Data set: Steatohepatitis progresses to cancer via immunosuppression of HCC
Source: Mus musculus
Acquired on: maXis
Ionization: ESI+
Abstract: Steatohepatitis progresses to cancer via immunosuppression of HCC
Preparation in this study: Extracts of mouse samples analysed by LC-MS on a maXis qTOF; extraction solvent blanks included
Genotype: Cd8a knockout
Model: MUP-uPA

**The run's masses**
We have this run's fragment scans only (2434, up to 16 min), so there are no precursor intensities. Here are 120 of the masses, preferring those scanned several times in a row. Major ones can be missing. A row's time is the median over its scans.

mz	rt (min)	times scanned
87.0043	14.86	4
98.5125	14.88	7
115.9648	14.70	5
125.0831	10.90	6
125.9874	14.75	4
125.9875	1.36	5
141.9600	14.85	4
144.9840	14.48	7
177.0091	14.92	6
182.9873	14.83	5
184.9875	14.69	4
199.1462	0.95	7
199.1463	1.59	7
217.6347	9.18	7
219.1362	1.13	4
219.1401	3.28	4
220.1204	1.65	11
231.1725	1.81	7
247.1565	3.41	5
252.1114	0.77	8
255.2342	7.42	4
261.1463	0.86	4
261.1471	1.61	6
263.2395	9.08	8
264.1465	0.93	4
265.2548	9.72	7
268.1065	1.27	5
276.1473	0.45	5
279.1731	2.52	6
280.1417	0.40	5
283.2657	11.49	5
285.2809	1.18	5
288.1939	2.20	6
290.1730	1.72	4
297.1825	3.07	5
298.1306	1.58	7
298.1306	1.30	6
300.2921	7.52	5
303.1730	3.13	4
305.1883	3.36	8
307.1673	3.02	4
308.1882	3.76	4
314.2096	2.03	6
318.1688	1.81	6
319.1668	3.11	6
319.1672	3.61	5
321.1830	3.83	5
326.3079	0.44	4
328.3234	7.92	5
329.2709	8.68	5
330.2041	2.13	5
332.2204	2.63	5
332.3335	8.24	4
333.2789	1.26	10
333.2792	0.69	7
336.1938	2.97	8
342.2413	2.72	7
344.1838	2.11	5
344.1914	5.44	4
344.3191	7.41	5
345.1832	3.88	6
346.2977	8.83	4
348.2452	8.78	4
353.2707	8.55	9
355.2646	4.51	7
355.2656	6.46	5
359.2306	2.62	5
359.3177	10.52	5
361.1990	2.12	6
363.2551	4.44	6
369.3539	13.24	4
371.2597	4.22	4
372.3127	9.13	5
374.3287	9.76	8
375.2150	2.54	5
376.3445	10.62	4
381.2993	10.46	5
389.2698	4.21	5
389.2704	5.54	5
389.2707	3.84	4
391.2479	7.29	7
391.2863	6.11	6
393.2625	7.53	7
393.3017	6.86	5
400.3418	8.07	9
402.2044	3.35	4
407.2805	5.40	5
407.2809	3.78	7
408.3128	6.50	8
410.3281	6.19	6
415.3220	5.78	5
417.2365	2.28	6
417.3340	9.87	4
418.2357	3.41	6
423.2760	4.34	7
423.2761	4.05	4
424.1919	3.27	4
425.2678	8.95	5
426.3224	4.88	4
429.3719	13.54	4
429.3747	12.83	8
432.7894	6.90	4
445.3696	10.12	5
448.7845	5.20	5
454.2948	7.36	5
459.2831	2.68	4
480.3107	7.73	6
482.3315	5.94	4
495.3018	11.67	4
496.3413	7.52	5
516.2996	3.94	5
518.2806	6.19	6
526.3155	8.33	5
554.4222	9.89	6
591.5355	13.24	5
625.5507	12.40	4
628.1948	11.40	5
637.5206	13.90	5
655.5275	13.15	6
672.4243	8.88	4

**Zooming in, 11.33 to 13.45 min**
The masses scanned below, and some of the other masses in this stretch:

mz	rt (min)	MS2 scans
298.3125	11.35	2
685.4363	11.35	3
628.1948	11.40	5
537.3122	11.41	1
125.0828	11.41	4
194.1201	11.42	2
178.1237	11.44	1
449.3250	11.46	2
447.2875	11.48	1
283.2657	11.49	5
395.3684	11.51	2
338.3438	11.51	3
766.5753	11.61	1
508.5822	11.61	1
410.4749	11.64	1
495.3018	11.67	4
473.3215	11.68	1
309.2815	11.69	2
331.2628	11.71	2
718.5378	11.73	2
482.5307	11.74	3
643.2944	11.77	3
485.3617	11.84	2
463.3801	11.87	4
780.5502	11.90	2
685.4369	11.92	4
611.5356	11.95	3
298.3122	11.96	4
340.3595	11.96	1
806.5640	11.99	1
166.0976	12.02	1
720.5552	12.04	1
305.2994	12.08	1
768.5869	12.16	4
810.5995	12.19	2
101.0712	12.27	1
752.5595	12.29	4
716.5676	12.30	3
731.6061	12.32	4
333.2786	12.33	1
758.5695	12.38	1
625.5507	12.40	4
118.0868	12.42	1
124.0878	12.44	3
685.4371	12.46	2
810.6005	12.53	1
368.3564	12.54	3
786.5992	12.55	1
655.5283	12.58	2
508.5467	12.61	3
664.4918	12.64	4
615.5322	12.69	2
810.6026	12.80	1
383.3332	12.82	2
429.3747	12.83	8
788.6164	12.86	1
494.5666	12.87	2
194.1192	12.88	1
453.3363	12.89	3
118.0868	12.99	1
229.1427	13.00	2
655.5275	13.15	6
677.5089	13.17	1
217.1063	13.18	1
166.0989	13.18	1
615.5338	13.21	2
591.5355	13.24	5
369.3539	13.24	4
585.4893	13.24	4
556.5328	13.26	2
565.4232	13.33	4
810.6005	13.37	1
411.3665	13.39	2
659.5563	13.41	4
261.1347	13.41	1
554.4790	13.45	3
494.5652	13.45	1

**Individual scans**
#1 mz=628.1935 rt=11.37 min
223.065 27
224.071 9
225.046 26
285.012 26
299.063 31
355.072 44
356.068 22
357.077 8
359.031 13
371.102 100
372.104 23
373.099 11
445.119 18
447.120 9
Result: Reads as siloxane background ion.

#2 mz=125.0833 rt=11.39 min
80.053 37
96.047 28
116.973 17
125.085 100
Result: Ion formula probably C5H9N4+. This scan alone may not settle the call.

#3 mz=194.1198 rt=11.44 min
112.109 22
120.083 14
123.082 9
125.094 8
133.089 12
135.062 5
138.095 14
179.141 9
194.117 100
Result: Composition C11H16NO2+; not identified further. This scan alone may not settle the call.

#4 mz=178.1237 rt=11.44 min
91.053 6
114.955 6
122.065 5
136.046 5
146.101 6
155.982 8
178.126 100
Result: Composition C11H16NO+; not identified further. This scan alone may not settle the call.

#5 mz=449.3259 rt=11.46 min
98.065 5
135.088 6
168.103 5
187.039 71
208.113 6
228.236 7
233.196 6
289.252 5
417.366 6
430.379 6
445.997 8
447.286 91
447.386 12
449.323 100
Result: Ion formula probably C25H46NaO5+. This ion alone may not settle the call.

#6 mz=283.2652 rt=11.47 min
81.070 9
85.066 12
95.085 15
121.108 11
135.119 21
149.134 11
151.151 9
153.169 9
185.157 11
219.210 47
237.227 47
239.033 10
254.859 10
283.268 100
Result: Likely the lipid FA 16:1 ethyl ester (C18H34O2, [M+H]+).

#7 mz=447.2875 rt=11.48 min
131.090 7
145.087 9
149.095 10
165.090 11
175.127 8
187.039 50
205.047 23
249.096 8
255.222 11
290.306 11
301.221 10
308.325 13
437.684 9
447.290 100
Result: No annotation.

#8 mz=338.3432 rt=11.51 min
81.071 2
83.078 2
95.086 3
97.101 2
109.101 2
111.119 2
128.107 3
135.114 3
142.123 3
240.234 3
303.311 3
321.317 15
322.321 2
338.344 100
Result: A weak lead: FA 22:1 amide, C22H43NO, [M+H]+.
Fragment ions:
81.071 = C6H9+
95.086 = C7H11+
97.101 = C7H13+
109.101 = C8H13+
111.119 = C8H15+
128.107 = C7H14NO+
142.123 = C8H16NO+
240.234 = C15H30NO+ (C7H14 lost)
321.317 = C22H41O+ (NH3 lost)
338.344 = C22H44NO+ (precursor)

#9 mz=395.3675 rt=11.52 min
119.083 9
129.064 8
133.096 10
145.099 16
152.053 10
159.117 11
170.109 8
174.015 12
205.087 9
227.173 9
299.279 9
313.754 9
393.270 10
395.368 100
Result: Ion formula probably C29H47+. This scan alone may not settle the call.

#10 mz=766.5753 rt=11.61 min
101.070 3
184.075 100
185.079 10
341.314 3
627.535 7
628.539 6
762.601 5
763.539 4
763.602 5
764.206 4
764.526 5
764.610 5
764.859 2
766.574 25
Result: Level 3: PC O-36:5 | C44H80NO7P | [M+H]+. Sum composition; the individual chains are not resolved.

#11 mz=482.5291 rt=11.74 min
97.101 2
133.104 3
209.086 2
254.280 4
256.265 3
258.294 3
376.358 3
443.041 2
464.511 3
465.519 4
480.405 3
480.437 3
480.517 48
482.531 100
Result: Ranked ion formulas (unconfirmed): C32H68NO+, score 0.15.

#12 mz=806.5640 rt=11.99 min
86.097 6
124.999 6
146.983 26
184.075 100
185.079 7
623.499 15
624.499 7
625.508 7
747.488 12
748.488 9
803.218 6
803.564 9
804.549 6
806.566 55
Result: Ion C46H81NO8P+, likely [M+H]+ of C46H80NO8P; structure open. This scan alone may not settle the call.
Fragment ions:
86.097 = C5H12N+
124.999 = C2H6O4P+
748.488 = C42H71NO8P+ (C4H10 lost)
806.566 = C46H81NO8P+ (precursor)

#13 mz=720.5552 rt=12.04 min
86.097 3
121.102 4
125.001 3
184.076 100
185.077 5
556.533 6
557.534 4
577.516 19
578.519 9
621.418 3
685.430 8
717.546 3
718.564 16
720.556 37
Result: Level 3: PC 31:0 | C39H78NO8P | [M+H]+. Sum composition; the individual chains are not resolved.
Fragment ions:
556.533 = C34H70NO4+
720.556 = C39H79NO8P+ (precursor)

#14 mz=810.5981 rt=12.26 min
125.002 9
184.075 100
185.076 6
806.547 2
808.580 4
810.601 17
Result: Ion C46H85NO8P+, likely [M+H]+ of C46H84NO8P; structure open.
Fragment ions:
125.002 = C2H6O4P+
810.601 = C46H85NO8P+ (precursor)

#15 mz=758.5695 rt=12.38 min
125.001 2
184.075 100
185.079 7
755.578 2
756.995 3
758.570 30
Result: Level 3: PC 34:2 | C42H80NO8P | [M+H]+. Sum composition; the individual chains are not resolved.

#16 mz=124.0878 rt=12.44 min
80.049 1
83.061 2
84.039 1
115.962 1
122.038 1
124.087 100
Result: Composition C6H10N3+; not identified further.
Fragment ions:
80.049 = C5H6N+ (CH4N2 lost)
83.061 = C4H7N2+ (C2H3N lost)
124.087 = C6H10N3+ (precursor)

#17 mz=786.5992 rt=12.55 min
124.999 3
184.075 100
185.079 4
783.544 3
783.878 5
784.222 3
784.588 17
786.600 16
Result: Ion formula probably C44H85NO8P+. This scan alone may not settle the call.

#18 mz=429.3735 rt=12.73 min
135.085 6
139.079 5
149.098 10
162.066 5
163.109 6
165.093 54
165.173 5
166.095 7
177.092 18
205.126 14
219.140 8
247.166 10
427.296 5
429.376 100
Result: Composition C29H49O2+; not identified further.
Fragment ions:
149.098 = C10H13O+
165.093 = C10H13O2+
177.092 = C11H13O2+
205.126 = C13H17O2+
219.140 = C14H19O2+
429.376 = C29H49O2+ (precursor)

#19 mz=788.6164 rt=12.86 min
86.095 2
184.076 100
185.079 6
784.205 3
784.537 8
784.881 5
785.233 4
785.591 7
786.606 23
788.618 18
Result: Lipid: PC 36:1 (C44H86NO8P, [M+H]+).

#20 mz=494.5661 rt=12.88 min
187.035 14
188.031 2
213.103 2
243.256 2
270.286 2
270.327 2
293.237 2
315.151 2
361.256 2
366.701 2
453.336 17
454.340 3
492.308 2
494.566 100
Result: No annotation.

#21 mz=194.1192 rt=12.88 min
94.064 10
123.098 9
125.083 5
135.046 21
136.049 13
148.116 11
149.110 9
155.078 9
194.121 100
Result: Ion C11H16NO2+, likely [M+H]+ of C11H15NO2; structure open.

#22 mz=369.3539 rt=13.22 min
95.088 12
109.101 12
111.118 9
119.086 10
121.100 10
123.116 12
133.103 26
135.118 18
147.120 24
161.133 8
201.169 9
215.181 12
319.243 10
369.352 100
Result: Tentatively Cholesterol, CC(C)CCCC(C)C1CCC2C3CC=C4CC(O)CCC4(C)C3CCC12C or a related isomer (C27H46O, [M+H-H2O]+).

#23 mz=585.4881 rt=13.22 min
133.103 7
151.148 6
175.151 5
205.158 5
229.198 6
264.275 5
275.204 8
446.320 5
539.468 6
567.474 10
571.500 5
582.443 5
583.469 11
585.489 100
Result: Composition C38H65O4+; not identified further. This scan alone may not settle the call.

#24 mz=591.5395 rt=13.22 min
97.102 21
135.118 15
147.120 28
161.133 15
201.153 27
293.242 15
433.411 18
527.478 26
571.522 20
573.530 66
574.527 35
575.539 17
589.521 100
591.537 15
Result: Ion formula probably C38H71O4+.

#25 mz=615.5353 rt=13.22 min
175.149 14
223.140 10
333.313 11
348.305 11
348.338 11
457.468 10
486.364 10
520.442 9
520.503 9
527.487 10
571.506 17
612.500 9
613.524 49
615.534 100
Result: Ion formula probably C40H71O4+. This scan alone may not settle the call.

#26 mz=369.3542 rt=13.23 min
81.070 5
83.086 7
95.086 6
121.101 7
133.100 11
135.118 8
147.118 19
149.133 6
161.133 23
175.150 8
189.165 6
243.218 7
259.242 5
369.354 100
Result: Ion formula probably C27H45+.
Fragment ions:
81.070 = C6H9+
83.086 = C6H11+
95.086 = C7H11+
121.101 = C9H13+
135.118 = C10H15+
147.118 = C11H15+
149.133 = C11H17+
161.133 = C12H17+
175.150 = C13H19+
189.165 = C14H21+
259.242 = C19H31+
369.354 = C27H45+ (precursor)
Candidates, with the chance of each:
5-beta-cholestan-3-beta,6-beta-diol, CC(C)CCCC(C)C1CCC2C3CC(O)C4CC(O)CCC4(C)C3CCC12C as [M+H-2H2O]+: 0.05
Cholesterol, CC(C)CCCC(C)C1CCC2C3CC=C4CC(O)CCC4(C)C3CCC12C as [M+H-H2O]+: 0.04
5alpha-Hydroxycholesterol, CC(C)CCCC(C)C1CCC2C3CCC4(O)CC(O)CCC4(C)C3CCC12C as [M+H-2H2O]+: 0.03
something else: 0.88

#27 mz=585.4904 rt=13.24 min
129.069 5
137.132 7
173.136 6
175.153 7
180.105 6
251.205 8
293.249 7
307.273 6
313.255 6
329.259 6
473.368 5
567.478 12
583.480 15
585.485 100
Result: Ion formula probably C38H65O4+.

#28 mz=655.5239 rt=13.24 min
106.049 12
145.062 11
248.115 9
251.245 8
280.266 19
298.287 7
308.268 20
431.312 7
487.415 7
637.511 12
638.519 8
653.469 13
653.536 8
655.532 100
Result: Composition C37H71N2O7+; not identified further. This scan alone may not settle the call.
Fragment ions:
106.049 = C3H8NO3+
145.062 = C5H9N2O3+
248.115 = C10H18NO6+
280.266 = C18H34NO+
431.312 = C22H43N2O6+
487.415 = C27H55N2O5+
655.532 = C37H71N2O7+ (precursor)

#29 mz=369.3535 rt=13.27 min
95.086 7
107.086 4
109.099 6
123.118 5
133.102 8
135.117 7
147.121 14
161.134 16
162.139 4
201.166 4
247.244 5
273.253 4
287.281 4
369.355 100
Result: Composition C27H45+; not identified further. Class: Steroids and steroid derivatives.
Fragment ions:
95.086 = C7H11+
107.086 = C8H11+
123.118 = C9H15+
133.102 = C10H13+
135.117 = C10H15+
161.134 = C12H17+
201.166 = C15H21+
247.244 = C18H31+
369.355 = C27H45+ (precursor)

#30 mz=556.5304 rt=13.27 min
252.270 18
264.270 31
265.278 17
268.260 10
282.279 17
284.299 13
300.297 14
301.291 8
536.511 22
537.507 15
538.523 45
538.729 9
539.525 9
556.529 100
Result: Likely the lipid Cer 34:0;O3 (C34H69NO4, [M+H]+).
Fragment ions:
252.270 = C17H34N+
264.270 = C18H34N+
282.279 = C18H36NO+
284.299 = C18H38NO+
301.291 = C22H37+
538.523 = C34H68NO3+ (H2O lost)
556.529 = C34H70NO4+ (precursor)

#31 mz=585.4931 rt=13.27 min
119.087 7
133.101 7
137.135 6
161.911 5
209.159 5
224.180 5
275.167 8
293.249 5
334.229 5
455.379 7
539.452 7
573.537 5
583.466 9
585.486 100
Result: Composition C38H65O4+; not identified further. This scan alone may not settle the call.

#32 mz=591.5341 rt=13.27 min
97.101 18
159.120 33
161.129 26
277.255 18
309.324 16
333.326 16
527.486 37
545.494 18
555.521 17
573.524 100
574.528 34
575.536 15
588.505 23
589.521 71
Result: Ion formula probably C38H71O4+.

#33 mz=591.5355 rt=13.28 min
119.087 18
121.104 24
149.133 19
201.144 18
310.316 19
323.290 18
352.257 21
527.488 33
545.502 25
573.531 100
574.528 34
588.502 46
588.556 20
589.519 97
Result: Ion formula probably C38H71O4+.

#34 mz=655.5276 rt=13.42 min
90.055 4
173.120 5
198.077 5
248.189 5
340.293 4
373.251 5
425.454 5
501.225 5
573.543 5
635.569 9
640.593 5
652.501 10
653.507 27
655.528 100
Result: Ion formula probably C37H71N2O7+. This scan alone may not settle the call.

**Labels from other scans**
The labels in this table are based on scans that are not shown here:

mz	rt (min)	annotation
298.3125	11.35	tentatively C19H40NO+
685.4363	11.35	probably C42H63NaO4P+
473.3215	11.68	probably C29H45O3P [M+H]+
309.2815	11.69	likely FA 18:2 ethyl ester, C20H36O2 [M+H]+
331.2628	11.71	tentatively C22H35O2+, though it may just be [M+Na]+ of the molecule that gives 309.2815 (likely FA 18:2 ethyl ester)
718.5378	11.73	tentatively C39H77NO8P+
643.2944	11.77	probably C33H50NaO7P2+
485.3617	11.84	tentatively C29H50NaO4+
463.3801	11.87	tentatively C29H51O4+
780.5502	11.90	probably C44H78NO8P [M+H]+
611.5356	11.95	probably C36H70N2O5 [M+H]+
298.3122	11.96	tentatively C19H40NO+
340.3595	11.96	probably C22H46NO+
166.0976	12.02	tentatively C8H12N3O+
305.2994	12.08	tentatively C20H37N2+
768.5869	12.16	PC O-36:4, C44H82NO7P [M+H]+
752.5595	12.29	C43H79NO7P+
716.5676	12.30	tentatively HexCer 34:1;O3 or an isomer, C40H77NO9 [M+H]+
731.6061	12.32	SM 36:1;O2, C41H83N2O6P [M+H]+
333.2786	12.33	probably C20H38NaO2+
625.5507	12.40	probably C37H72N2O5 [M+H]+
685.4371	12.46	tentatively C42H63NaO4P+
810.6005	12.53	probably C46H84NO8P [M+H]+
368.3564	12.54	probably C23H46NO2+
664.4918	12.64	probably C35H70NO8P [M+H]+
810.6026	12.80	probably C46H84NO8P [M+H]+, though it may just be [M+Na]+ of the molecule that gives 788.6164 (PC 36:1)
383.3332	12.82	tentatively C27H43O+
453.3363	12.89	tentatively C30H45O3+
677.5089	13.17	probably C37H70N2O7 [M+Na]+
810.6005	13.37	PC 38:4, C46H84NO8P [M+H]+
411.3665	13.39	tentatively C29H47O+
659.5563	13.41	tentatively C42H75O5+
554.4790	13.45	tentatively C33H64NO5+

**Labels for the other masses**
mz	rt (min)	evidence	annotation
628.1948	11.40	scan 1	probably a siloxane background ion
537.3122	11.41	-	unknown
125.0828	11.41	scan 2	tentatively C5H9N4+
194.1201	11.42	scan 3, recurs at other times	probably C11H16NO2+ (perhaps background, or a peak's tail)
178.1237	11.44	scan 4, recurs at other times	probably C11H16NO+ (perhaps background, or a peak's tail)
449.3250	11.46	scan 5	tentatively C25H46NaO5+
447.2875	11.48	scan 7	unknown
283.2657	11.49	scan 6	likely FA 16:1 ethyl ester, C18H34O2 [M+H]+
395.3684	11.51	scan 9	tentatively C29H47+
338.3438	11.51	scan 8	tentatively FA 22:1 amide, C22H43NO [M+H]+, usually a lab contaminant
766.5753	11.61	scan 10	PC O-36:5, C44H80NO7P [M+H]+
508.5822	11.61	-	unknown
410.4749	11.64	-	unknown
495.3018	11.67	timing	probably [M+Na]+ of the molecule that gives 473.3215 (C29H45O3P)
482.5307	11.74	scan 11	unknown
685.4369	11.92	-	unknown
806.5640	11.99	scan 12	probably C46H80NO8P [M+H]+
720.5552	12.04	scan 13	PC 31:0, C39H78NO8P [M+H]+
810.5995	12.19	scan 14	probably C46H84NO8P [M+H]+
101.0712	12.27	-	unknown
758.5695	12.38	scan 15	PC 34:2, C42H80NO8P [M+H]+
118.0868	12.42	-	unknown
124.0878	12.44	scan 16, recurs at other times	C6H10N3+ (perhaps background, or a peak's tail)
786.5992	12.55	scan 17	tentatively C44H85NO8P+
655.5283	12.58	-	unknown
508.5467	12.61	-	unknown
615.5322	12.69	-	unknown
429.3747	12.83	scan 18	C29H49O2+
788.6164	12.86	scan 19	PC 36:1, C44H86NO8P [M+H]+
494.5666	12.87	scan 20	unknown
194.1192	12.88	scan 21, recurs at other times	probably C11H15NO2 [M+H]+ (perhaps background, or a peak's tail)
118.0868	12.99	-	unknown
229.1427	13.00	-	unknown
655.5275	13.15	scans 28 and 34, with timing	probably [M+H]+ of the molecule that gives 677.5089 (C37H70N2O7)
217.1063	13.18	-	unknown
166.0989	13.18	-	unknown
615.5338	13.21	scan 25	tentatively C40H71O4+
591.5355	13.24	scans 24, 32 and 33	tentatively C38H71O4+
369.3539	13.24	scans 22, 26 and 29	tentatively Cholesterol or an isomer, C27H46O [M+H-H2O]+
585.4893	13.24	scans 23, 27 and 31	probably C38H65O4+
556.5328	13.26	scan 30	likely Cer 34:0;O3, C34H69NO4 [M+H]+
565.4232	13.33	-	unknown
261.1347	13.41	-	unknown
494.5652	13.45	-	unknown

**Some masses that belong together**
- At 11.68 min, 2 masses probably come from one molecule, C29H45O3P: 473.3215 [M+H]+ and 495.3018 [M+Na]+.
- At 13.17 min, 2 masses probably come from one molecule, C37H70N2O7: 677.5089 [M+Na]+ and 655.5275 [M+H]+.